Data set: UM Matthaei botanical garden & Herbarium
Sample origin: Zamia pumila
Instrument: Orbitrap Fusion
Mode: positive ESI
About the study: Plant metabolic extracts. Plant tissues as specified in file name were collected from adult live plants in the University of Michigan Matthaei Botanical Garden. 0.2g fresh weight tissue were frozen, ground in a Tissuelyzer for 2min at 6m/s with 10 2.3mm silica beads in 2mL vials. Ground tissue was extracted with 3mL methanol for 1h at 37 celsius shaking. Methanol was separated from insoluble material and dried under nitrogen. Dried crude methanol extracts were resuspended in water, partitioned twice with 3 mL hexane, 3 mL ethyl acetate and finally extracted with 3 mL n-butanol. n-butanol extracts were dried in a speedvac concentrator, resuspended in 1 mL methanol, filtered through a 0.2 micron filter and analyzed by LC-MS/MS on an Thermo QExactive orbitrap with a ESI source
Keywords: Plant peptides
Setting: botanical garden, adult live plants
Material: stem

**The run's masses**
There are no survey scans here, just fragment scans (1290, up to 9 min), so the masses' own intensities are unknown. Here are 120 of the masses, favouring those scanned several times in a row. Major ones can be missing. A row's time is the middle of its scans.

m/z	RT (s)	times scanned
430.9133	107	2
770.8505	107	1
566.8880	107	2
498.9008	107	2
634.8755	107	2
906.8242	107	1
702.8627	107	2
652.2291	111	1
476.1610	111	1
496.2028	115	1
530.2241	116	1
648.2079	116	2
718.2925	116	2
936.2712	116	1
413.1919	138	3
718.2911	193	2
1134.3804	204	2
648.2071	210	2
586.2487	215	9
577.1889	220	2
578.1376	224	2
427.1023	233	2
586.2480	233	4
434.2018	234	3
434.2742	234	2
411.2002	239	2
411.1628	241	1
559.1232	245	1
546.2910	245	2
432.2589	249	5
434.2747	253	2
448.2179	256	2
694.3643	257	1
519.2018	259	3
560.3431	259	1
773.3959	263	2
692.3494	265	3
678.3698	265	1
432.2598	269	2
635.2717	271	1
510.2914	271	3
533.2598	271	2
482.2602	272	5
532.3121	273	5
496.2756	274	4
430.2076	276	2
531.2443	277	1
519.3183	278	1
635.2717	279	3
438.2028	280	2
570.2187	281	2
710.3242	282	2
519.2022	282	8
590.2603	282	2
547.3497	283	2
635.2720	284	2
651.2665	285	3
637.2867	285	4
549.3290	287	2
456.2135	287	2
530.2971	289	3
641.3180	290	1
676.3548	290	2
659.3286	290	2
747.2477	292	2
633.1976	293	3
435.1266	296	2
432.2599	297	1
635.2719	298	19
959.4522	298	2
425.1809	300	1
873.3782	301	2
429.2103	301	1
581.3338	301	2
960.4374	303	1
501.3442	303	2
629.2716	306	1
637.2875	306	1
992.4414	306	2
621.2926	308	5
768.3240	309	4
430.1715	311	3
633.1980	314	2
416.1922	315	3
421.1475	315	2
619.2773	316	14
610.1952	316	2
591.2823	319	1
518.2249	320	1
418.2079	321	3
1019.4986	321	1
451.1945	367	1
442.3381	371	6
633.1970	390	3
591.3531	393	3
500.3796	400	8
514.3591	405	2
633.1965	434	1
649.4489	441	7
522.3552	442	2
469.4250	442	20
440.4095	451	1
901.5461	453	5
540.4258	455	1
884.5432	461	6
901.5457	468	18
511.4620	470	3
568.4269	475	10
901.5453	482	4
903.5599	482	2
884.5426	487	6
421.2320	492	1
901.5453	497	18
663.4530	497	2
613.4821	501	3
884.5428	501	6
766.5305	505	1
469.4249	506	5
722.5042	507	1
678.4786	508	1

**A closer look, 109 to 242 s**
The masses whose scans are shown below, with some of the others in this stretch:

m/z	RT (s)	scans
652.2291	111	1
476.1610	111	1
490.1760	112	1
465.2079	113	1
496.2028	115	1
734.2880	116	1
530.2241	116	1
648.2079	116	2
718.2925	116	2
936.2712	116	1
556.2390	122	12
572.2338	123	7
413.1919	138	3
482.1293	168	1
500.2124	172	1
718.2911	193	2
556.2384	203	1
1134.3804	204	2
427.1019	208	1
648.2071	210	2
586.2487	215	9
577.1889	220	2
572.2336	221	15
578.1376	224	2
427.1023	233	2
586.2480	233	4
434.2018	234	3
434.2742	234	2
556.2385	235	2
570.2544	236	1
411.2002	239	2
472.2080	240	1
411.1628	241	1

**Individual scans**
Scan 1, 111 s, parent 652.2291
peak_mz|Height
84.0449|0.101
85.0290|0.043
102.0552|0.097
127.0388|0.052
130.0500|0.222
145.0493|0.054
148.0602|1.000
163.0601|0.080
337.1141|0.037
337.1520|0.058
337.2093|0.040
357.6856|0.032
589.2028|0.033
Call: Formula candidates: C23H42NO20+, score 0.61. Assuming C23H42NO20+: fragments: 163.0601 C6H11O5+, 148.0602 C5H10NO4+, 145.0493 C6H9O4+, 130.0500 C5H8NO3+, 127.0388 C6H7O3+, 102.0552 C4H8NO2+, 85.0290 C4H5O2+, 84.0449 C4H6NO+.

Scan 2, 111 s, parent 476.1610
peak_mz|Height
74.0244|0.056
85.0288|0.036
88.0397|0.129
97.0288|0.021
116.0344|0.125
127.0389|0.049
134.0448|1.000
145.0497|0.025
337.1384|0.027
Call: The ion is C16H30NO15+. A better scan would help confirm this. (p = 0.94).
Assigned peaks:
127.0389 = C6H7O3+

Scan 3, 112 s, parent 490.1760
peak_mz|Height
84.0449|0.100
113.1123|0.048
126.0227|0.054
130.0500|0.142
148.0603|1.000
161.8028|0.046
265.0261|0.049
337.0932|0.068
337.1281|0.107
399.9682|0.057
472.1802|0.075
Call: The ion is C17H32NO15+. A better scan would help confirm this. (p = 0.97)

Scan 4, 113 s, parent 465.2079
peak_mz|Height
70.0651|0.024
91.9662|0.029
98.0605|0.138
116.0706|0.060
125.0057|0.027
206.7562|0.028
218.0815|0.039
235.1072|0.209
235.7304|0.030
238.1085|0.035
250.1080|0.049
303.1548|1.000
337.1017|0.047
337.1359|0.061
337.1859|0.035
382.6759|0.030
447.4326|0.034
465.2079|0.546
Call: Tentatively COC1=C(NC(CCC(N)=O)COC2OC(CO)C(O)C(O)C2O)CC(O)(CO)CC1=O or a related isomer (C19H32N2O11, [M+H]+). (p = 0.51).
Assigned peaks:
98.0605 = C5H8NO+
116.0706 = C5H10NO2+
235.1072 = C12H15N2O3+
250.1080 = C13H16NO4+
303.1548 = C13H23N2O6+ (C6H10O5 lost)
465.2079 = C19H33N2O11+ (precursor)
Chance of each structure for C19H32N2O11 [M+H]+:
0.38 COC1=C(NC(CCC(N)=O)COC2OC(CO)C(O)C(O)C2O)CC(O)(CO)CC1=O
0.18 COC1=C(NC(CCC(N)=O)COC2C(CO)OC(O)C(O)C2O)CC(O)(CO)CC1=O
0.03 COC1=C(NC(CO)CCC(N)=O)CC(CO)(OC2C(CO)OC(O)C(O)C2O)CC1=O
0.41 other

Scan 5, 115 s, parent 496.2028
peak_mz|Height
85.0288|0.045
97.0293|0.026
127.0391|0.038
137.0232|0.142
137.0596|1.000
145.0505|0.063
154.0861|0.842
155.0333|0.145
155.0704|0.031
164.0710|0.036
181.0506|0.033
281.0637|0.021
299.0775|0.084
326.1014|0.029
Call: Tentative composition C20H34NO13+. A better scan would help confirm this. (p = 0.80).
Assigned peaks:
85.0288 = C4H5O2+
137.0232 = C7H5O3+
137.0596 = C8H9O2+
145.0505 = C6H9O4+
154.0861 = C8H12NO2+
155.0333 = C7H7O4+

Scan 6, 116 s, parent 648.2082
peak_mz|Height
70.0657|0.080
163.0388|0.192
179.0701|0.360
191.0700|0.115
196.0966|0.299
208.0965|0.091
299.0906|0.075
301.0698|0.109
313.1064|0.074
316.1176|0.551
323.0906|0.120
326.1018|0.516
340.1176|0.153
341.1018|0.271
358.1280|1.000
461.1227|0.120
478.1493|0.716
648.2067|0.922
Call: Likely formula C34H33NO12 ([M+H]+, ion C34H34NO12+). (p = 0.94).
Assigned peaks:
70.0657 = C4H8N+
163.0388 = C9H7O3+
179.0701 = C10H11O3+
191.0700 = C11H11O3+
196.0966 = C10H14NO3+
208.0965 = C11H14NO3+
299.0906 = C17H15O5+
301.0698 = C16H13O6+
313.1064 = C18H17O5+
316.1176 = C17H18NO5+
323.0906 = C19H15O5+
326.1018 = C18H16NO5+
340.1176 = C19H18NO5+
341.1018 = C19H17O6+
358.1280 = C19H20NO6+
461.1227 = C26H21O8+ (C8H13NO4 lost)
478.1493 = C26H24NO8+ (C8H10O4 lost)
648.2067 = C34H34NO12+ (precursor)

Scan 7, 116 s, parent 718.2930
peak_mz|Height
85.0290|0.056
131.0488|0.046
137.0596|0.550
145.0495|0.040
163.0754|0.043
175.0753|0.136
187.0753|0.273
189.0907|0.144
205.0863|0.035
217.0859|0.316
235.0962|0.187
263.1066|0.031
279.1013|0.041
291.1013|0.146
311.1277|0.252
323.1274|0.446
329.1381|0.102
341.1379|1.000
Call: Likely formula C32H44O17 ([M+NH4]+, ion C32H48NO17+). (p = 0.98). Likely class: Lignan glycosides.
Assigned peaks:
85.0290 = C4H5O2+
131.0488 = C9H7O+
137.0596 = C8H9O2+
145.0495 = C6H9O4+
163.0754 = C10H11O2+
175.0753 = C11H11O2+
187.0753 = C12H11O2+
189.0907 = C12H13O2+
217.0859 = C13H13O3+
235.0962 = C13H15O4+
279.1013 = C18H15O3+
291.1013 = C19H15O3+
311.1277 = C19H19O4+
323.1274 = C20H19O4+
329.1381 = C19H21O5+
341.1379 = C20H21O5+

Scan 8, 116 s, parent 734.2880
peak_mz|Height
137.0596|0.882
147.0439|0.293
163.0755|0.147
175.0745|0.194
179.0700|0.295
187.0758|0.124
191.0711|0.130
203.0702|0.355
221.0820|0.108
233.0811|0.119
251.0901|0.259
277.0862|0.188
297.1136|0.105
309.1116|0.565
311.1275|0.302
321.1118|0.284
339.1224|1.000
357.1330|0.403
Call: Tentative composition C32H48NO18+. (p = 0.59).
Assigned peaks:
137.0596 = C8H9O2+
147.0439 = C9H7O2+
163.0755 = C10H11O2+
179.0700 = C10H11O3+
187.0758 = C12H11O2+
191.0711 = C11H11O3+
203.0702 = C12H11O3+
221.0820 = C12H13O4+
233.0811 = C13H13O4+
277.0862 = C18H13O3+
297.1136 = C18H17O4+
309.1116 = C19H17O4+
311.1275 = C19H19O4+
321.1118 = C20H17O4+
339.1224 = C20H19O5+
357.1330 = C20H21O6+

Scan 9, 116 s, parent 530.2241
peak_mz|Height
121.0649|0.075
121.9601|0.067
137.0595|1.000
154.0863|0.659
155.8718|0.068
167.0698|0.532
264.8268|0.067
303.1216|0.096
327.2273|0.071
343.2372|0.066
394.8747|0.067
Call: The ion is C24H36NO12+. A better scan would help confirm this. (p = 0.95).
Assigned peaks:
121.0649 = C8H9O+
137.0595 = C8H9O2+
154.0863 = C8H12NO2+
167.0698 = C9H11O3+
303.1216 = C17H19O5+

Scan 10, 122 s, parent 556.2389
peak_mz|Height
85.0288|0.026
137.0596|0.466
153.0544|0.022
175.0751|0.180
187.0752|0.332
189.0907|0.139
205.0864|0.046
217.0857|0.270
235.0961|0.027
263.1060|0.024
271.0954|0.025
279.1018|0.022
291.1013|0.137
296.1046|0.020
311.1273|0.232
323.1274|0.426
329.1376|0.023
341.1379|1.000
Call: The ion is C26H38NO12+. Much of the strong signal is not assigned to this ion.

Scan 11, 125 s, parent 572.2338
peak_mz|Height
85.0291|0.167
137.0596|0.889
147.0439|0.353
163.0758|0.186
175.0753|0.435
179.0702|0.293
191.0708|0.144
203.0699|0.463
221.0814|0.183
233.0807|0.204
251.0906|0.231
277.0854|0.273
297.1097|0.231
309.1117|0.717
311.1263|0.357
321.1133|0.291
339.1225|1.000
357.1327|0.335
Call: Likely formula C26H34O13 ([M+NH4]+, ion C26H38NO13+). (p = 1.00). Likely class: Lignan glycosides.
Assigned peaks:
85.0291 = C4H5O2+
137.0596 = C8H9O2+
147.0439 = C9H7O2+
163.0758 = C10H11O2+
175.0753 = C11H11O2+
179.0702 = C10H11O3+
191.0708 = C11H11O3+
203.0699 = C12H11O3+
221.0814 = C12H13O4+
233.0807 = C13H13O4+
251.0906 = C13H15O5+
277.0854 = C18H13O3+
309.1117 = C19H17O4+

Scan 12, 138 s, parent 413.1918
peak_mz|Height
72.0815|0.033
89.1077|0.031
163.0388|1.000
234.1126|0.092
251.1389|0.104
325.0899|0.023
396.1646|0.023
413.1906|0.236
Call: The ion is C19H29N2O8+. (p = 1.00).
Assigned peaks:
163.0388 = C9H7O3+
234.1126 = C13H16NO3+ (C6H13NO5 lost)
251.1389 = C13H19N2O3+ (C6H10O5 lost)
413.1906 = C19H29N2O8+ (precursor)

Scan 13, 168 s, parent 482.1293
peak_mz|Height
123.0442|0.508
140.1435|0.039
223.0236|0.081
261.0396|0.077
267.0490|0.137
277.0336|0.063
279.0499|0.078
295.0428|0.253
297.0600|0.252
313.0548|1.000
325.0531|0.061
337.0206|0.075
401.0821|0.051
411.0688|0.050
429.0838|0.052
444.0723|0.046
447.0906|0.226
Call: Likely formula C21H20O12 ([M+NH4]+, ion C21H24NO12+). (p = 0.99).
Assigned peaks:
123.0442 = C7H7O2+
223.0236 = C10H7O6+
261.0396 = C13H9O6+
267.0490 = C12H11O7+
277.0336 = C13H9O7+
279.0499 = C13H11O7+
297.0600 = C13H13O8+ (C8H11NO4 lost)
313.0548 = C13H13O9+ (C8H11NO3 lost)
337.0206 = C14H9O10+ (C7H15NO2 lost)
429.0838 = C21H17O10+ (2 H2O + NH3 lost)
447.0906 = C21H19O11+ (H2O + NH3 lost)

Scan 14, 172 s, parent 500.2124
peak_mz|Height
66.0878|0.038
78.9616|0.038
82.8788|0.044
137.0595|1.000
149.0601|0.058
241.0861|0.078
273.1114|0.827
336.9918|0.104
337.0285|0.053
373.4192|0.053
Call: Likely formula C23H30O11 ([M+NH4]+, ion C23H34NO11+). (p = 0.98).
Assigned peaks:
137.0595 = C8H9O2+
149.0601 = C9H9O2+
241.0861 = C15H13O3+
273.1114 = C16H17O4+

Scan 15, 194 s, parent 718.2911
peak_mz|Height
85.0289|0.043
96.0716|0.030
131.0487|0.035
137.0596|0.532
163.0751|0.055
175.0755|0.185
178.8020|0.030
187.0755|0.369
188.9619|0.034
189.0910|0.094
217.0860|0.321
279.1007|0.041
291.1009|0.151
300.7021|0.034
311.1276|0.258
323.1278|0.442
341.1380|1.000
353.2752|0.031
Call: Likely formula C32H44O17 ([M+NH4]+, ion C32H48NO17+). (p = 0.99).
Assigned peaks:
85.0289 = C4H5O2+
137.0596 = C8H9O2+
163.0751 = C10H11O2+
175.0755 = C11H11O2+
187.0755 = C12H11O2+
189.0910 = C12H13O2+
217.0860 = C13H13O3+
279.1007 = C18H15O3+
291.1009 = C19H15O3+
311.1276 = C19H19O4+
323.1278 = C20H19O4+
341.1380 = C20H21O5+

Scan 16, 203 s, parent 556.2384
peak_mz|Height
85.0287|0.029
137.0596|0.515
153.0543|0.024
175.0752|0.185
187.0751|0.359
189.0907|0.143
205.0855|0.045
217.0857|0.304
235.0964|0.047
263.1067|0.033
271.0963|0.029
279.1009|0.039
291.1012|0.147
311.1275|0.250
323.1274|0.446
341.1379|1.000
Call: The ion is C26H38NO12+. Much of the strong signal is not assigned to this ion.

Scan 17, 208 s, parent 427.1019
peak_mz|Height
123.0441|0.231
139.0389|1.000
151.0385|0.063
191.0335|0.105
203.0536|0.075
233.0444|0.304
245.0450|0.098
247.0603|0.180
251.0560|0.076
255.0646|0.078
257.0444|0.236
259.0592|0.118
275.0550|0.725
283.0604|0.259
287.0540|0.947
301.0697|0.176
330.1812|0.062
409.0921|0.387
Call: Likely formula C22H18O9 ([M+H]+, ion C22H19O9+). (p = 0.96).
Assigned peaks:
123.0441 = C7H7O2+
139.0389 = C7H7O3+
151.0385 = C8H7O3+
191.0335 = C10H7O4+
233.0444 = C12H9O5+ (C10H10O4 lost)
245.0450 = C13H9O5+ (C9H10O4 lost)
247.0603 = C13H11O5+ (C9H8O4 lost)
251.0560 = C12H11O6+ (C10H8O3 lost)
255.0646 = C15H11O4+ (C7H8O5 lost)
257.0444 = C14H9O5+ (C8H10O4 lost)
259.0592 = C14H11O5+ (C8H8O4 lost)
275.0550 = C14H11O6+ (C8H8O3 lost)
283.0604 = C16H11O5+ (C6H8O4 lost)
287.0540 = C15H11O6+ (C7H8O3 lost)
301.0697 = C16H13O6+ (C6H6O3 lost)
409.0921 = C22H17O8+ (H2O lost)

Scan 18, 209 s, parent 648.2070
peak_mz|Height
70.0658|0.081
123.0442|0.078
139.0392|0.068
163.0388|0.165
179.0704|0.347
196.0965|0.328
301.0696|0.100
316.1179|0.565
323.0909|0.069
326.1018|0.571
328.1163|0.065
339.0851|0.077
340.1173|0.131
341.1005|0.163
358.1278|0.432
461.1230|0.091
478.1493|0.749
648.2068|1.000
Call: Likely formula C34H33NO12 ([M+H]+, ion C34H34NO12+). (p = 0.93).
Assigned peaks:
70.0658 = C4H8N+
123.0442 = C7H7O2+
139.0392 = C7H7O3+
163.0388 = C9H7O3+
179.0704 = C10H11O3+
196.0965 = C10H14NO3+
301.0696 = C16H13O6+
316.1179 = C17H18NO5+
323.0909 = C19H15O5+
326.1018 = C18H16NO5+
339.0851 = C19H15O6+
340.1173 = C19H18NO5+
358.1278 = C19H20NO6+
461.1230 = C26H21O8+ (C8H13NO4 lost)
478.1493 = C26H24NO8+ (C8H10O4 lost)
648.2068 = C34H34NO12+ (precursor)

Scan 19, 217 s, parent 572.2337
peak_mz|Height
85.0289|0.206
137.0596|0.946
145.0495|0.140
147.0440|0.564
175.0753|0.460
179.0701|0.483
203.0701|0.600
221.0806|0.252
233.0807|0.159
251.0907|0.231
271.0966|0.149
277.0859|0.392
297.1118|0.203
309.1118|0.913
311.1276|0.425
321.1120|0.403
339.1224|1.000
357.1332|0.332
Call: Likely formula C26H34O13 ([M+NH4]+, ion C26H38NO13+). (p = 1.00).
Assigned peaks:
85.0289 = C4H5O2+
137.0596 = C8H9O2+
145.0495 = C6H9O4+
147.0440 = C9H7O2+
175.0753 = C11H11O2+
179.0701 = C10H11O3+
203.0701 = C12H11O3+
221.0806 = C12H13O4+
233.0807 = C13H13O4+
251.0907 = C13H15O5+
271.0966 = C16H15O4+
277.0859 = C18H13O3+
297.1118 = C18H17O4+
309.1118 = C19H17O4+
311.1276 = C19H19O4+

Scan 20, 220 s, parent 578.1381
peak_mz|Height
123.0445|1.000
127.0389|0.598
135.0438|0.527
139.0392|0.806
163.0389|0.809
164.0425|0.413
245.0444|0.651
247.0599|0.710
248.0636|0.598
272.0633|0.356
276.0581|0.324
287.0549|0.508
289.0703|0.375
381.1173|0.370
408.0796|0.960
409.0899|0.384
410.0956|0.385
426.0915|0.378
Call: Low-mass fragments fit 139.0392 C7H7O3+, 123.0445 C7H7O2+.

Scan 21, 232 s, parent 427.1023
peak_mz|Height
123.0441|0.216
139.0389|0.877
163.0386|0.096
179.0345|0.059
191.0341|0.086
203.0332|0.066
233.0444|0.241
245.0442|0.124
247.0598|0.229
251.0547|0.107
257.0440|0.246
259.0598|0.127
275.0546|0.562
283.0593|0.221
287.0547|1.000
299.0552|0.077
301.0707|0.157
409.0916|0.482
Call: Likely formula C22H18O9 ([M+H]+, ion C22H19O9+). (p = 0.96).
Assigned peaks:
123.0441 = C7H7O2+
139.0389 = C7H7O3+
163.0386 = C9H7O3+
179.0345 = C9H7O4+
191.0341 = C10H7O4+
203.0332 = C11H7O4+
233.0444 = C12H9O5+ (C10H10O4 lost)
245.0442 = C13H9O5+ (C9H10O4 lost)
247.0598 = C13H11O5+ (C9H8O4 lost)
251.0547 = C12H11O6+ (C10H8O3 lost)
257.0440 = C14H9O5+ (C8H10O4 lost)
259.0598 = C14H11O5+ (C8H8O4 lost)
275.0546 = C14H11O6+ (C8H8O3 lost)
283.0593 = C16H11O5+ (C6H8O4 lost)
287.0547 = C15H11O6+ (C7H8O3 lost)
299.0552 = C16H11O6+ (C6H8O3 lost)
301.0707 = C16H13O6+ (C6H6O3 lost)
409.0916 = C22H17O8+ (H2O lost)

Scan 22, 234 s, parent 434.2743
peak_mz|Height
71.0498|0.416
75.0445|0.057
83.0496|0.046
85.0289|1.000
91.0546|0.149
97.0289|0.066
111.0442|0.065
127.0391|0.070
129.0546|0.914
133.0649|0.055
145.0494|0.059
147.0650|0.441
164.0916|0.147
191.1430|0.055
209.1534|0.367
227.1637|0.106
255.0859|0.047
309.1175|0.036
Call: Likely formula C21H36O8 ([M+NH4]+, ion C21H40NO8+). A better scan would help confirm this. (p = 0.80).
Assigned peaks:
71.0498 = C4H7O+
75.0445 = C3H7O2+
83.0496 = C5H7O+
85.0289 = C4H5O2+
91.0546 = C7H7+
97.0289 = C5H5O2+
111.0442 = C6H7O2+
127.0391 = C6H7O3+
129.0546 = C6H9O3+
133.0649 = C9H9O+
145.0494 = C6H9O4+
147.0650 = C6H11O4+
164.0916 = C6H14NO4+
191.1430 = C13H19O+
209.1534 = C13H21O2+
227.1637 = C13H23O3+

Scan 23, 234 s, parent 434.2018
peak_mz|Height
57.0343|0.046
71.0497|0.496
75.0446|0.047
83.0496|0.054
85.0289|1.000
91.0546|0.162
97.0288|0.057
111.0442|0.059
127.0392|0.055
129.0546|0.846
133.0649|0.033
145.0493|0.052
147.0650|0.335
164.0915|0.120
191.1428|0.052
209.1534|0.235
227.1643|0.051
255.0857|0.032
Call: Likely formula C19H28O10 ([M+NH4]+, ion C19H32NO10+). (p = 1.00). Likely class: Organooxygen compounds.
Assigned peaks:
57.0343 = C3H5O+
71.0497 = C4H7O+
75.0446 = C3H7O2+
83.0496 = C5H7O+
85.0289 = C4H5O2+
91.0546 = C7H7+
97.0288 = C5H5O2+
111.0442 = C6H7O2+
127.0392 = C6H7O3+
129.0546 = C6H9O3+
145.0493 = C6H9O4+
147.0650 = C6H11O4+
164.0915 = C6H14NO4+
191.1428 = C13H19O+
209.1534 = C13H21O2+
227.1643 = C13H23O3+
Chance of each structure for C19H28O10 [M+NH4]+:
0.15 hydrangeifolin I, CC1OC(OCC2OC(OCc3ccccc3)C(O)C(O)C2O)C(O)C(O)C1O
0.12 CC1OC(OC2C(OCc3ccccc3)OC(CO)C(O)C2O)C(O)C(O)C1O
0.73 other

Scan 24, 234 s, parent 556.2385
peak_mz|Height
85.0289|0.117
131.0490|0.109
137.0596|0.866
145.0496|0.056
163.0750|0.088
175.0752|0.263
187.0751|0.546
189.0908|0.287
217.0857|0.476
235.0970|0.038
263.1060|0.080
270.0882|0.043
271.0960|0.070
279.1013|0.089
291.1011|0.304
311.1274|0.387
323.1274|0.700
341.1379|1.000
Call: The ion is C26H38NO12+. (p = 1.00).
Assigned peaks:
85.0289 = C4H5O2+
131.0490 = C9H7O+
137.0596 = C8H9O2+
145.0496 = C6H9O4+
163.0750 = C10H11O2+
175.0752 = C11H11O2+
187.0751 = C12H11O2+
189.0908 = C12H13O2+
217.0857 = C13H13O3+
263.1060 = C18H15O2+
271.0960 = C16H15O4+
279.1013 = C18H15O3+
291.1011 = C19H15O3+

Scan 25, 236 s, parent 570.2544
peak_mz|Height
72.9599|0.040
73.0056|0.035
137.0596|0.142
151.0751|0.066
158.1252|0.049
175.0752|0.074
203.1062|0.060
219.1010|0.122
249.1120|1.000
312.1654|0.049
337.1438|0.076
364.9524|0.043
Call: Likely formula C27H36O12 ([M+NH4]+, ion C27H40NO12+). (p = 0.99).
Assigned peaks:
137.0596 = C8H9O2+
151.0751 = C9H11O2+
175.0752 = C11H11O2+
203.1062 = C13H15O2+
219.1010 = C13H15O3+
249.1120 = C14H17O4+
312.1654 = C12H26NO8+

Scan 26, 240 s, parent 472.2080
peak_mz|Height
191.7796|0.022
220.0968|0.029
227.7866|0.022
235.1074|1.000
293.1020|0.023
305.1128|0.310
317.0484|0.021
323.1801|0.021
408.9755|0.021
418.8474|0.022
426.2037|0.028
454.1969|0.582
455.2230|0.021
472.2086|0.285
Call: Tentative composition C24H30N3O7+. (p = 0.83).
Assigned peaks:
235.1074 = C12H15N2O3+
305.1128 = C15H17N2O5+ (C9H13NO2 lost)
454.1969 = C24H28N3O6+ (H2O lost)
472.2086 = C24H30N3O7+ (precursor)
Chance of each structure for C24H29N3O7 [M+H]+:
0.13 NC1=NC(=O)C2C(CCC(CCc3ccc(C(=O)CC(CCC(=O)O)C(=O)O)cc3)N2C=O)C1
0.87 other

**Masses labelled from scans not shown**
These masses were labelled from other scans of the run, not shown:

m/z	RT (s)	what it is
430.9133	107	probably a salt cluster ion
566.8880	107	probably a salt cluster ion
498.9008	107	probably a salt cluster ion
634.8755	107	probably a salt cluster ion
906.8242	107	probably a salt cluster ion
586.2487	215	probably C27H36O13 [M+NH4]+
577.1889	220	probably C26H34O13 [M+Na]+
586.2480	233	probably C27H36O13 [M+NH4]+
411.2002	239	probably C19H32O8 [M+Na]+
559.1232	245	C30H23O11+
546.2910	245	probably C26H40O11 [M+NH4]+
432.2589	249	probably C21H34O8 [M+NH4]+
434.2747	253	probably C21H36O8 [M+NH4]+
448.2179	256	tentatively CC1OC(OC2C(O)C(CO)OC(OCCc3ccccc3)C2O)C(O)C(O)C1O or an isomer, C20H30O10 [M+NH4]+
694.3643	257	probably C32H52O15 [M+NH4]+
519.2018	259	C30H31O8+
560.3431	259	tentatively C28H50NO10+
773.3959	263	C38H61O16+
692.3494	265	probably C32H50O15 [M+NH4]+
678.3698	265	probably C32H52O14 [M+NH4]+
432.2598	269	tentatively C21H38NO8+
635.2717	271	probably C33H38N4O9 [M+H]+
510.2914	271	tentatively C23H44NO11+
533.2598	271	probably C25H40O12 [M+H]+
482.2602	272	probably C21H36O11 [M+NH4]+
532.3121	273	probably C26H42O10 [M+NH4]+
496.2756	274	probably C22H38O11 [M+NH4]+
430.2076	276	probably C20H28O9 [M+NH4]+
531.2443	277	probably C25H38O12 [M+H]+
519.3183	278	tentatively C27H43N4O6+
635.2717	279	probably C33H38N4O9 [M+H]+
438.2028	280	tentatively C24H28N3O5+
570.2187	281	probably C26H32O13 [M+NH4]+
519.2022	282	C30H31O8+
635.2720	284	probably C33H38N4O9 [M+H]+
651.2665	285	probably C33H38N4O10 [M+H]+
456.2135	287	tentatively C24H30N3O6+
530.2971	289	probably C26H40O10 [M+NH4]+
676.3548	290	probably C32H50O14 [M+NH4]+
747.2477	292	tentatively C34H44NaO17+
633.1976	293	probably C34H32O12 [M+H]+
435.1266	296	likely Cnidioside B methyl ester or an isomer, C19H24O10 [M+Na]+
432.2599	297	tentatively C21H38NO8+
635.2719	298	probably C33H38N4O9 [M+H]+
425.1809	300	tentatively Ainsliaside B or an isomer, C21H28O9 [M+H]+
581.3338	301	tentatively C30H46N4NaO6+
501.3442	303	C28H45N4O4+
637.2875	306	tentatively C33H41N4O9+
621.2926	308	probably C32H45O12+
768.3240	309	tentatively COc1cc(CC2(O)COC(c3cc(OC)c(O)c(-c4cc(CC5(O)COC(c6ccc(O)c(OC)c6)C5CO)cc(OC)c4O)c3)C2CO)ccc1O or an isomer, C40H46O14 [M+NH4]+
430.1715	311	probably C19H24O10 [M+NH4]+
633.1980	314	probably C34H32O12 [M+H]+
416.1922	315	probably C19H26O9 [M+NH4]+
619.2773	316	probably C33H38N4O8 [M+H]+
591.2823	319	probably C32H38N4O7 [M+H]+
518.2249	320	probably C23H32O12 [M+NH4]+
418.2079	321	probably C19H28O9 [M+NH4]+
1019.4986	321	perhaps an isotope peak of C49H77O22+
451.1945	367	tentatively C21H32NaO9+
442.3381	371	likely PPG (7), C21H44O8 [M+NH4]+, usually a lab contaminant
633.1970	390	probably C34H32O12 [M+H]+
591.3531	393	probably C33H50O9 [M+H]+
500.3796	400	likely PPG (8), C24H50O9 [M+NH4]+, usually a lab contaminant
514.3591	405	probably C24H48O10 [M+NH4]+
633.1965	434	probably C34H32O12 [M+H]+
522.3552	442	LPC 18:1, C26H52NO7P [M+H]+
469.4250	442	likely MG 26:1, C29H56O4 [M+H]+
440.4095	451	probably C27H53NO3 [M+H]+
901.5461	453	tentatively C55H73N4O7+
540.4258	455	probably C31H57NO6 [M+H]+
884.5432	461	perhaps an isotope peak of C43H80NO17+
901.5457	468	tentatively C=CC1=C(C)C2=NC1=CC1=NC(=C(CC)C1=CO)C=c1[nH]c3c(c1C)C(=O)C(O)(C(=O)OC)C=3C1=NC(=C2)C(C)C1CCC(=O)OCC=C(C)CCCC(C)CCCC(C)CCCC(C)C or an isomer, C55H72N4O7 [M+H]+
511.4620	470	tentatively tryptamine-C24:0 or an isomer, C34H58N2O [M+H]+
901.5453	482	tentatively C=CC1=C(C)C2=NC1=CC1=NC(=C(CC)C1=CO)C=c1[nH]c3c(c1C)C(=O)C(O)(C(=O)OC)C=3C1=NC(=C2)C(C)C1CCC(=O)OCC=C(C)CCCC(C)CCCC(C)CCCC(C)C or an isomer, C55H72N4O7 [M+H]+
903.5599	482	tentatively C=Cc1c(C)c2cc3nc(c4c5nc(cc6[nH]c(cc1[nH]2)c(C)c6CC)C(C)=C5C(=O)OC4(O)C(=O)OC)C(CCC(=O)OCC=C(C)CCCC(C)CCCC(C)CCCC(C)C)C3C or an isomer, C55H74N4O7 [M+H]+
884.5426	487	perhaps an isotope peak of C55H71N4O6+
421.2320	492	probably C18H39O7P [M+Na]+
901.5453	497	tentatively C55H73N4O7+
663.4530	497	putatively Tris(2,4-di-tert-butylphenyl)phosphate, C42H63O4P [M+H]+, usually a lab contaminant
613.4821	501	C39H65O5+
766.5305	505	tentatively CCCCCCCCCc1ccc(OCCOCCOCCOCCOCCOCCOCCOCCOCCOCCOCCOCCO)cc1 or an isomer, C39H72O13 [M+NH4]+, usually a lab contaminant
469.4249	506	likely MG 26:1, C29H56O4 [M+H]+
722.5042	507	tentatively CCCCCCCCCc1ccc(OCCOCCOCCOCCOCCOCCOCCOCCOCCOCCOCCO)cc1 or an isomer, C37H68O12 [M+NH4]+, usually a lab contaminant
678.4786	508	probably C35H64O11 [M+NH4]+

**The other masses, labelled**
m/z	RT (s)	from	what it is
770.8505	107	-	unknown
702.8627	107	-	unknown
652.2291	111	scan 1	unknown
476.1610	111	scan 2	probably C16H30NO15+
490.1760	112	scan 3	probably C17H32NO15+
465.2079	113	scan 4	tentatively COC1=C(NC(CCC(N)=O)COC2OC(CO)C(O)C(O)C2O)CC(O)(CO)CC1=O or an isomer, C19H32N2O11 [M+H]+
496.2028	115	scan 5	tentatively C20H34NO13+
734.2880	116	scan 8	tentatively C32H48NO18+
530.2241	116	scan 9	probably C24H36NO12+
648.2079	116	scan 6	probably C34H33NO12 [M+H]+
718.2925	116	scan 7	probably C32H44O17 [M+NH4]+
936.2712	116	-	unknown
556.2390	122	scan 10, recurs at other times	probably C26H38NO12+ (the spectrum may be mixed) (perhaps background, or a peak's tail)
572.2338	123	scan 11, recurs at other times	probably C26H34O13 [M+NH4]+ (perhaps background, or a peak's tail)
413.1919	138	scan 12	C19H29N2O8+
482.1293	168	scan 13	probably C21H20O12 [M+NH4]+
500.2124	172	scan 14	probably C23H30O11 [M+NH4]+
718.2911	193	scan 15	probably C32H44O17 [M+NH4]+
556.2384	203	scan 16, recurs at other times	probably C26H38NO12+ (the spectrum may be mixed) (perhaps background, or a peak's tail)
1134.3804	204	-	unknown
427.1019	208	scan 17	probably C22H18O9 [M+H]+
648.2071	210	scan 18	probably C34H33NO12 [M+H]+
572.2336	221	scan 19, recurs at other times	probably C26H34O13 [M+NH4]+ (perhaps background, or a peak's tail)
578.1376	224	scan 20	unknown
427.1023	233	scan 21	probably C22H18O9 [M+H]+
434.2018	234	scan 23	probably C19H28O10 [M+NH4]+
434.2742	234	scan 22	probably C21H36O8 [M+NH4]+
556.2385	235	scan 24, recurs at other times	C26H38NO12+ (perhaps background, or a peak's tail)
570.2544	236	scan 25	probably C27H36O12 [M+NH4]+
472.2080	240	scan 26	tentatively C24H30N3O7+
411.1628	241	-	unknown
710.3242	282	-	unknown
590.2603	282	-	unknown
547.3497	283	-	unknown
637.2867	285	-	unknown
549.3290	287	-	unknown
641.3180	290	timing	probably [M+H-H2O]+ of the molecule that gives 676.3548 (C32H50O14)
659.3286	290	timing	probably [M+H]+ of the molecule that gives 676.3548 (C32H50O14)
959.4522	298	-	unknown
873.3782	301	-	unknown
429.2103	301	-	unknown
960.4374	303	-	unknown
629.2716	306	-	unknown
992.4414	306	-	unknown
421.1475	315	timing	probably [M+Na]+ of the molecule that gives 416.1922 (C19H26O9)
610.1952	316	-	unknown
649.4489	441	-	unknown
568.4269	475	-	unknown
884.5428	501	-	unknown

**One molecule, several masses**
- At 290 s, 3 masses probably come from one molecule, C32H50O14: 676.3548 [M+NH4]+, 659.3286 [M+H]+ and 641.3180 [M+H-H2O]+.
- At 315 s, 2 masses probably come from one molecule, C19H26O9: 416.1922 [M+NH4]+ and 421.1475 [M+Na]+.